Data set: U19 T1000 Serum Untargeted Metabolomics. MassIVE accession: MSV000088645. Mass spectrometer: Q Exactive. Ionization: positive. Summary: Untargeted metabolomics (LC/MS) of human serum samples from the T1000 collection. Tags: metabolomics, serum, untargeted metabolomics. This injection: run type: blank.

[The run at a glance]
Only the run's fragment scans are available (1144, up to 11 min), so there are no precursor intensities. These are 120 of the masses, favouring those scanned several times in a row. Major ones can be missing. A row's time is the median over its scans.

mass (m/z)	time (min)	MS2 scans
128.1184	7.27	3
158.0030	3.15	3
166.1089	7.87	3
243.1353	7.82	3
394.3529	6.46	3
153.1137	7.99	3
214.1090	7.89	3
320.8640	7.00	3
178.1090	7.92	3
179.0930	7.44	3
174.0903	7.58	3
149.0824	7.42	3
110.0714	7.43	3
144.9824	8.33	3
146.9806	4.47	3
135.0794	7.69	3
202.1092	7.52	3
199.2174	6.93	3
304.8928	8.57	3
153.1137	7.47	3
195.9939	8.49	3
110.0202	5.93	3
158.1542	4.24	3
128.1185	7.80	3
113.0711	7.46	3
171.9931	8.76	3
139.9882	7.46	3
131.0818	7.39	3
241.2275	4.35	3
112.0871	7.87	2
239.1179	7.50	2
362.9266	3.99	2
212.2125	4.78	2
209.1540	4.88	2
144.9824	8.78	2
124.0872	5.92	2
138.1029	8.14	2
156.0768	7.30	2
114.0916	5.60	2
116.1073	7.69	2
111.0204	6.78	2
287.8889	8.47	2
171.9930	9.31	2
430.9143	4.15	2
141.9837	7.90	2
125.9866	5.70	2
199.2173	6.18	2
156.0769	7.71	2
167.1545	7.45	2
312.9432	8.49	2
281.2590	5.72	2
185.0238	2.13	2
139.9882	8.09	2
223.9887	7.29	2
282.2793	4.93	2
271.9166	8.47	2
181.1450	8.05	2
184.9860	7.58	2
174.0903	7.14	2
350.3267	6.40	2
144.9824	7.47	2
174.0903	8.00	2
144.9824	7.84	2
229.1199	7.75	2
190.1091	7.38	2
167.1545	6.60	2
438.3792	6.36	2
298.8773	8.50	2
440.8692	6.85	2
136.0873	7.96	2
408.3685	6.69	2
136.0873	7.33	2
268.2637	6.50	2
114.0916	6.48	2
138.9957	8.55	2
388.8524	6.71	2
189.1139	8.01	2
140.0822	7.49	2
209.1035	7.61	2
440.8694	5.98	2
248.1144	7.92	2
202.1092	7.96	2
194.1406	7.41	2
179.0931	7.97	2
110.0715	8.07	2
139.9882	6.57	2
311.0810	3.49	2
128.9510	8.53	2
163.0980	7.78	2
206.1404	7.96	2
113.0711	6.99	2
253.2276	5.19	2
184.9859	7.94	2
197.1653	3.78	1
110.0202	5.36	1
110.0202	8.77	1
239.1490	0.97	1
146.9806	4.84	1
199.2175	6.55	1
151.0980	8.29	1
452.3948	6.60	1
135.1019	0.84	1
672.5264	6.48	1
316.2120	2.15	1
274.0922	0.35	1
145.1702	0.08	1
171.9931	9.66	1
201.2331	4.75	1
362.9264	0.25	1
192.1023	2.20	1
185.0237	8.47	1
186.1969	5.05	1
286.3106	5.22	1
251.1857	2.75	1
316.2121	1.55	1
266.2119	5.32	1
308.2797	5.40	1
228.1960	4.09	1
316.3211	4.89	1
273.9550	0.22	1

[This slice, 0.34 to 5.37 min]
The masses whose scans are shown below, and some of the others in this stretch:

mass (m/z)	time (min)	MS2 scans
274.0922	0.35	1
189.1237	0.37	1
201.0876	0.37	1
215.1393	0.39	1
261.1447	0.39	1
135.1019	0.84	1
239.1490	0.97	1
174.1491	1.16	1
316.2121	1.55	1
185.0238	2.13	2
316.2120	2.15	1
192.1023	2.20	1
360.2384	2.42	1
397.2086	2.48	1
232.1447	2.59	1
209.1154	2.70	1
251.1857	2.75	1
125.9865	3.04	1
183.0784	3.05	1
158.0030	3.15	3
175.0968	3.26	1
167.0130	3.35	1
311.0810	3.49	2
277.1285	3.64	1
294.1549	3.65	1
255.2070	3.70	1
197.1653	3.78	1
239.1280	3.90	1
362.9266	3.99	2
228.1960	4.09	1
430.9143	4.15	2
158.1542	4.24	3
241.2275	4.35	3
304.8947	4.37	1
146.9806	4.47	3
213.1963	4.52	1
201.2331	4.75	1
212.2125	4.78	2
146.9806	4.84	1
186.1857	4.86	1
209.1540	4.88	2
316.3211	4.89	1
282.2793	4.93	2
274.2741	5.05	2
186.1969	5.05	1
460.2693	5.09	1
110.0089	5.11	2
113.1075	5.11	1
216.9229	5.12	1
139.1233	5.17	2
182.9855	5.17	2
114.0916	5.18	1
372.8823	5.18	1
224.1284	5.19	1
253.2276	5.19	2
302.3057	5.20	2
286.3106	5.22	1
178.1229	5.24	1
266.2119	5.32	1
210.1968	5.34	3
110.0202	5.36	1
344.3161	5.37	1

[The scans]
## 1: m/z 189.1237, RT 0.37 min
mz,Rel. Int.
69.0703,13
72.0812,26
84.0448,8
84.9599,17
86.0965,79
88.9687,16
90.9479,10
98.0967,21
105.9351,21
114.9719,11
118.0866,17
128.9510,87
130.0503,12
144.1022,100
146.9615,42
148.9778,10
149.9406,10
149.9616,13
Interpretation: Ion C8H17N2O3+, likely [M+H]+ of C8H16N2O3; structure open. Likely class: Carboxylic acids and derivatives.
Peak assignments: 144.1022 C7H14NO2+ (CH3NO lost); 130.0503 C5H8NO3+ (C3H9N lost); 118.0866 C5H12NO2+ (C3H5NO lost); 98.0967 C6H12N+ (C2H5NO3 lost); 86.0965 C5H12N+; 84.0448 C4H6NO+; 72.0812 C4H10N+; 69.0703 C5H9+

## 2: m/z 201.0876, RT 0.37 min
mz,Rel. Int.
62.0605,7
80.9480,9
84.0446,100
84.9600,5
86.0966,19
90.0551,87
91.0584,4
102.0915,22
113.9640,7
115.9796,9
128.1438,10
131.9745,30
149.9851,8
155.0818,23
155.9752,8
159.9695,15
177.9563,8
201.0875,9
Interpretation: Best ion formula, uncertain: C8H13N2O4+. Likely class: Carboxylic acids and derivatives.
Peak assignments: 201.0875 precursor; 155.0818 C7H11N2O2+ (CH2O2 lost); 102.0915 C5H12NO+ (C3HNO3 lost); 90.0551 C3H8NO2+; 86.0966 C5H12N+; 84.0446 C4H6NO+; 62.0605 C2H8NO+

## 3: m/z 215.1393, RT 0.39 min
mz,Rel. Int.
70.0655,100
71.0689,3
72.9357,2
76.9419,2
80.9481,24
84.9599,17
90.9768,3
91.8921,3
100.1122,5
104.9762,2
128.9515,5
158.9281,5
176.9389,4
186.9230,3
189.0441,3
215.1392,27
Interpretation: Best ion formula, uncertain: C10H19N2O3+. The call may need more than this one scan.
Chance of each structure for C10H18N2O3 [M+H]+: H-Pro-Val-OH, CC(C)C(NC(=O)C1CCCN1)C(=O)O (17%); something else (83%)
Peak assignments: 215.1392 precursor; 100.1122 C6H14N+; 70.0655 C4H8N+

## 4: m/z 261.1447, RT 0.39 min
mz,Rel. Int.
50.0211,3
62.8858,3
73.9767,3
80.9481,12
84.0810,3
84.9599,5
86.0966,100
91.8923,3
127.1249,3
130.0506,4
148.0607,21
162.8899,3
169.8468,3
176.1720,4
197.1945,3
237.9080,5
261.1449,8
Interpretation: Best ion formula, uncertain: C11H21N2O5+. This ion alone may not settle the call.
Peak assignments: 261.1449 precursor; 148.0607 C5H10NO4+; 130.0506 C5H8NO3+; 86.0966 C5H12N+

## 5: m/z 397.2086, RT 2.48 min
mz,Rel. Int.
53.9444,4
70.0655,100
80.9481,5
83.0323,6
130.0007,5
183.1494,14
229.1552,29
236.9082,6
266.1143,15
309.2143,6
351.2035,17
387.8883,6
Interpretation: Ion C18H29N4O6+, likely [M+H]+ of C18H28N4O6; structure open. Likely class: Polypeptides.
Chance of each structure for C18H28N4O6 [M+H]+: CCC(C)C(NC(=O)C1CCCN1C(=O)CNC(=O)C1CCC(=O)N1)C(=O)O (in silico) (11%); CC(C)CC(NC(=O)C1CCCN1C(=O)CNC(=O)C1CCC(=O)N1)C(=O)O (in silico) (3%); something else (86%)
Peak assignments: 351.2035 C17H27N4O4+ (CH2O2 lost); 266.1143 C12H16N3O4+; 229.1552 C11H21N2O3+; 183.1494 C10H19N2O+; 70.0655 C4H8N+

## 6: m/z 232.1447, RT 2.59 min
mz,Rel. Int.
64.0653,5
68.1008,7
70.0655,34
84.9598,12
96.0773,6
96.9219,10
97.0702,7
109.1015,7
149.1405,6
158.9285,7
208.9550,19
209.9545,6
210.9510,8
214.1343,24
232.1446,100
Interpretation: Ion C13H18N3O+, likely [M+H]+ of C13H17N3O; structure open.

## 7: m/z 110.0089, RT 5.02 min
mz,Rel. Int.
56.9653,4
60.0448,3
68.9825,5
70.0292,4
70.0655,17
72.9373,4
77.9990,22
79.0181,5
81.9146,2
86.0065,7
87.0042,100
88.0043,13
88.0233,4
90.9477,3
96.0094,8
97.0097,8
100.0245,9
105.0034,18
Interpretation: Likely magnesium adduct ion: MgC3H4NO2+.

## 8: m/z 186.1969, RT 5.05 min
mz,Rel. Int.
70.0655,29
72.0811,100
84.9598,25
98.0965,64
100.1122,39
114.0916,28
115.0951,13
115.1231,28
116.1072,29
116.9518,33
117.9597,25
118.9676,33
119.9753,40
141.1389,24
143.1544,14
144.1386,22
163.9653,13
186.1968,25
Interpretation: Ion C10H24N3+, likely [M+H]+ of C10H23N3; structure open.

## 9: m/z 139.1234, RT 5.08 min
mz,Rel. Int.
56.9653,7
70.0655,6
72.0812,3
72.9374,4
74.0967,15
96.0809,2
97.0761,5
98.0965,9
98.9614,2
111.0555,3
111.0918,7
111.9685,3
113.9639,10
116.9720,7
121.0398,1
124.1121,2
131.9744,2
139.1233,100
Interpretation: Best ion formula, uncertain: C8H15N2+. A better scan would help confirm this.
Peak assignments: 139.1233 precursor; 111.0918 C6H11N2+ (C2H4 lost); 98.0965 C6H12N+ (C2H3N lost); 97.0761 C5H9N2+ (C3H6 lost); 96.0809 C6H10N+ (C2H5N lost); 74.0967 C4H12N+ (C4H3N lost); 72.0812 C4H10N+ (C4H5N lost); 70.0655 C4H8N+ (C4H7N lost)

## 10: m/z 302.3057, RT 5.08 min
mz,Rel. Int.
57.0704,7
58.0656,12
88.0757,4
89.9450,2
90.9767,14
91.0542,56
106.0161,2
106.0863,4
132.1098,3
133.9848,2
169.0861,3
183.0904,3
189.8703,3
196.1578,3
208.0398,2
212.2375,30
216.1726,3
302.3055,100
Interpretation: Composition C18H40NO2+; not identified further. A better scan would help confirm this.

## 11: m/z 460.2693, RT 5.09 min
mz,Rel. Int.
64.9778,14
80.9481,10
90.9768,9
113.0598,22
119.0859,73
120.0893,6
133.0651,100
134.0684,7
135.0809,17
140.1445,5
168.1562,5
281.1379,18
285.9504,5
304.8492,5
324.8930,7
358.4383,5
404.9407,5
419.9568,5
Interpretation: Best ion formula, uncertain: C26H38NO6+. A better scan would help confirm this.
Peak assignments: 281.1379 C15H21O5+; 140.1445 C9H18N+; 135.0809 C9H11O+; 133.0651 C9H9O+; 119.0859 C9H11+; 113.0598 C6H9O2+

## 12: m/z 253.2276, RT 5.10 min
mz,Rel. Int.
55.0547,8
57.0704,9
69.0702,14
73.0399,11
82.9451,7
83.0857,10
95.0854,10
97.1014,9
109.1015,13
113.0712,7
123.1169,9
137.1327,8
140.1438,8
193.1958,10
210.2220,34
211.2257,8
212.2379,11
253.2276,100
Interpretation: Best ion formula, uncertain: C15H29N2O+. A better scan would help confirm this.
Peak assignments: 253.2276 precursor; 210.2220 C14H28N+ (HNCO lost); 193.1958 C14H25+ (CH4N2O lost); 140.1438 C9H18N+; 137.1327 C10H17+; 123.1169 C9H15+; 113.0712 C5H9N2O+; 109.1015 C8H13+; 97.1014 C7H13+; 95.0854 C7H11+; 83.0857 C6H11+; 73.0399 C2H5N2O+; 69.0702 C5H9+; 57.0704 C4H9+; 55.0547 C4H7+

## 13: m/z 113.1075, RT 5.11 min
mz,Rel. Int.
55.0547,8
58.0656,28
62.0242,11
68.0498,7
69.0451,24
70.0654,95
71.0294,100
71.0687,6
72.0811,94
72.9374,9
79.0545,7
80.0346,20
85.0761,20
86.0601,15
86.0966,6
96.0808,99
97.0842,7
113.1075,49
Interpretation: Composition C6H13N2+; not identified further.
Peak assignments: 113.1075 precursor; 96.0808 C6H10N+ (NH3 lost); 86.0966 C5H12N+ (HCN lost); 85.0761 C4H9N2+ (C2H4 lost); 72.0811 C4H10N+ (C2H3N lost); 70.0654 C4H8N+ (C2H5N lost); 69.0451 C3H5N2+ (C3H8 lost); 68.0498 C4H6N+ (C2H7N lost); 58.0656 C3H8N+ (C3H5N lost); 55.0547 C4H7+ (C2H6N2 lost)

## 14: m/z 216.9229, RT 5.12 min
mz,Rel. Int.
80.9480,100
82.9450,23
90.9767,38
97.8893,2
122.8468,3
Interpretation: Likely salt cluster ion: C2O2ClF3Na3+.

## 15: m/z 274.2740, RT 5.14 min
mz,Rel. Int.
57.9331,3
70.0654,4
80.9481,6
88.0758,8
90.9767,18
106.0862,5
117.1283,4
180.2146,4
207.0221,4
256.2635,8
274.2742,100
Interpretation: Composition C16H36NO2+; not identified further.

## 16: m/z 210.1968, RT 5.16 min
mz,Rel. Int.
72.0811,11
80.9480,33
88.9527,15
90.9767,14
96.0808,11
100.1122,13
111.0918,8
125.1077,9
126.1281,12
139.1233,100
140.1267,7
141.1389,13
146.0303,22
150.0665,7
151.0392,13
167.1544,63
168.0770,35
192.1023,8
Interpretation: Best ion formula, uncertain: C12H24N3+.
Peak assignments: 167.1544 C10H19N2+ (C2H5N lost); 141.1389 C8H17N2+ (C4H7N lost); 139.1233 C8H15N2+ (C4H9N lost); 126.1281 C8H16N+ (C4H8N2 lost); 125.1077 C7H13N2+ (C5H11N lost); 111.0918 C6H11N2+ (C6H13N lost); 100.1122 C6H14N+; 96.0808 C6H10N+; 72.0811 C4H10N+

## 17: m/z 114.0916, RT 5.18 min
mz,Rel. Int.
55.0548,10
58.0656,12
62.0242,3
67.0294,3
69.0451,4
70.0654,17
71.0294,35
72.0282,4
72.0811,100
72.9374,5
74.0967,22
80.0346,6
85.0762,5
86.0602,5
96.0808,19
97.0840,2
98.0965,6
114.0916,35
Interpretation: Ion C6H12NO+, likely [M+H]+ of C6H11NO; structure open.
Chance of each structure for C6H11NO [M+H]+: 3-iminohexan-2-one, CCCC(=N)C(C)=O (8%); 2-Acetylpyrrolidine, CC(=O)C1CCCN1 (5%); 5-iminohexan-2-one, CC(=N)CCC(C)=O (3%); something else (84%)
Peak assignments: 114.0916 precursor; 96.0808 C6H10N+ (H2O lost); 86.0602 C4H8NO+ (C2H4 lost); 72.0811 C4H10N+ (C2H2O lost); 70.0654 C4H8N+ (C2H4O lost); 58.0656 C3H8N+ (C3H4O lost); 55.0548 C4H7+ (C2H5NO lost)

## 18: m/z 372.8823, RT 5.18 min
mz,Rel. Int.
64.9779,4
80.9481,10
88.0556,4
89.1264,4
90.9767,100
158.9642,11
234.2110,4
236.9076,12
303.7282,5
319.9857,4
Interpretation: Reads as inorganic or metal-containing ion.

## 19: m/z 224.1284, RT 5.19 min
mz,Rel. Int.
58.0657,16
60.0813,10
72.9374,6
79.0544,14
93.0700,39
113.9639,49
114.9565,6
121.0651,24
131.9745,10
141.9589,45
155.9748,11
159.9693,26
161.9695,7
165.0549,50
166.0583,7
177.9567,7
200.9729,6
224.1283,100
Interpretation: Composition C12H18NO3+; not identified further.

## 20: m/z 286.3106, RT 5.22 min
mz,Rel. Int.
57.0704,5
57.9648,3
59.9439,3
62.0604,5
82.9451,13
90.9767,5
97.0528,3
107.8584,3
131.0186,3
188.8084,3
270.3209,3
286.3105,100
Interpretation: Best ion formula, uncertain: C18H40NO+. A better scan would help confirm this.

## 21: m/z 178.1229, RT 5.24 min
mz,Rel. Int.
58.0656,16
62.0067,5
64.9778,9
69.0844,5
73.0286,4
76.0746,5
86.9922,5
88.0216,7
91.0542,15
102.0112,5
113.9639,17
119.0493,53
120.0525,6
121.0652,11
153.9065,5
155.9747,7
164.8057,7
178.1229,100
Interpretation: Composition C11H16NO+; not identified further. A better scan would help confirm this.
Peak assignments: 178.1229 precursor; 121.0652 C8H9O+ (C3H7N lost); 119.0493 C8H7O+ (C3H9N lost); 91.0542 C7H7+ (C4H9NO lost); 58.0656 C3H8N+

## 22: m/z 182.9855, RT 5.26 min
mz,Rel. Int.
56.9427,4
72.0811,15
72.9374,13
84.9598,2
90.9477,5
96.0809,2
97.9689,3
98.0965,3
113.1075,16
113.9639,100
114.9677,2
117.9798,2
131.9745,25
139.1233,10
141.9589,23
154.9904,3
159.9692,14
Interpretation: Reads as inorganic or metal-containing ion.

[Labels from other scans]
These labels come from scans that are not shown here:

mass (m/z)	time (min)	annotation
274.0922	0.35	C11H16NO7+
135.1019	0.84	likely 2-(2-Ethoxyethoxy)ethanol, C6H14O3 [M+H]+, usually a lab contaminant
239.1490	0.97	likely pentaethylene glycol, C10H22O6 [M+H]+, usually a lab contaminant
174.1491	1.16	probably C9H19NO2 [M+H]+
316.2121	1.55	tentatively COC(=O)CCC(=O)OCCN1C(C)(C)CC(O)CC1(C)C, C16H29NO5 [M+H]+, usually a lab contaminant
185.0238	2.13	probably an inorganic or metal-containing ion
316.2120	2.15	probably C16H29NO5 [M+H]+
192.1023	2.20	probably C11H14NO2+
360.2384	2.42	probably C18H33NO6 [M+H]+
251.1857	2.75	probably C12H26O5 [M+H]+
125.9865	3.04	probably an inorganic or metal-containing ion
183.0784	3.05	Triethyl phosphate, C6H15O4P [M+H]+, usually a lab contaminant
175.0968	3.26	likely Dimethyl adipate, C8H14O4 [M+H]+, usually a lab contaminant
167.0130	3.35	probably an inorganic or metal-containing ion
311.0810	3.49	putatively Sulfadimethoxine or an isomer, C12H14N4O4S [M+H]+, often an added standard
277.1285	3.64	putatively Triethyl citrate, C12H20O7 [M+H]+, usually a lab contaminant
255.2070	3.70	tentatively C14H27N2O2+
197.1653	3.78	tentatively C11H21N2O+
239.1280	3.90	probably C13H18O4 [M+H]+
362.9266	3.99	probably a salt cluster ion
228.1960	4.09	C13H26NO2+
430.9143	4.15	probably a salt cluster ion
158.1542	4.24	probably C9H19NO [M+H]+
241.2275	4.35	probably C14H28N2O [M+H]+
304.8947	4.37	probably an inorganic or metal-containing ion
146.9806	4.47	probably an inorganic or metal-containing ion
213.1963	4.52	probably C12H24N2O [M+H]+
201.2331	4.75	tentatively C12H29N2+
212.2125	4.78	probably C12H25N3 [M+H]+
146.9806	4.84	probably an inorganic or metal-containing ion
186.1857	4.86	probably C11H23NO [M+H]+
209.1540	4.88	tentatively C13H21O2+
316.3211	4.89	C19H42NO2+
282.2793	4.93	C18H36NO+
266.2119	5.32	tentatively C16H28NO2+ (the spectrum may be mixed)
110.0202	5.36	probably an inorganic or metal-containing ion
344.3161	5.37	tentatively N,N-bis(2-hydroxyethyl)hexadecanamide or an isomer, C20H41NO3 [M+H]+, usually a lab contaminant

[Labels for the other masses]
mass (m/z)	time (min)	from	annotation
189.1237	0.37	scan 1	probably C8H16N2O3 [M+H]+
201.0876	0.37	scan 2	tentatively C8H13N2O4+
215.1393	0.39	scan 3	tentatively C10H19N2O3+
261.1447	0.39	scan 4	tentatively C11H21N2O5+
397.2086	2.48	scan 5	probably C18H28N4O6 [M+H]+
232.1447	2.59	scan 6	probably C13H17N3O [M+H]+
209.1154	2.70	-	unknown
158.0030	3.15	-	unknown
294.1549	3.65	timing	probably [M+NH4]+ of the molecule that gives 277.1285 (putatively Triethyl citrate), usually a lab contaminant
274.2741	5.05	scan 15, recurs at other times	probably C16H36NO2+ (perhaps background, or a peak's tail)
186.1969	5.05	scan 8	probably C10H23N3 [M+H]+
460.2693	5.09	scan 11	tentatively C26H38NO6+
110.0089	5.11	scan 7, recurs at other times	probably a magnesium adduct ion (perhaps background, or a peak's tail)
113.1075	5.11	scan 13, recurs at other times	C6H13N2+ (perhaps background, or a peak's tail)
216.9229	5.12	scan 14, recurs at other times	probably a salt cluster ion (perhaps background, or a peak's tail)
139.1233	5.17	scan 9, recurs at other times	tentatively C8H15N2+ (perhaps background, or a peak's tail)
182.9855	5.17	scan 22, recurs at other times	probably an inorganic or metal-containing ion (perhaps background, or a peak's tail)
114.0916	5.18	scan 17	probably C6H11NO [M+H]+
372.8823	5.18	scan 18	probably an inorganic or metal-containing ion
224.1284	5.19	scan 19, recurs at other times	probably C12H18NO3+ (perhaps background, or a peak's tail)
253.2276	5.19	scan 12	tentatively C15H29N2O+
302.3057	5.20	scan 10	probably C18H40NO2+
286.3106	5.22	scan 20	tentatively C18H40NO+
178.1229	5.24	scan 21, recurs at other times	probably C11H16NO+ (perhaps background, or a peak's tail)
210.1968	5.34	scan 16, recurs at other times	tentatively C12H24N3+ (perhaps background, or a peak's tail)

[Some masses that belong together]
- At 3.64 min, 2 masses probably come from one molecule, putatively Triethyl citrate (C12H20O7), usually a lab contaminant: 277.1285 [M+H]+ and 294.1549 [M+NH4]+.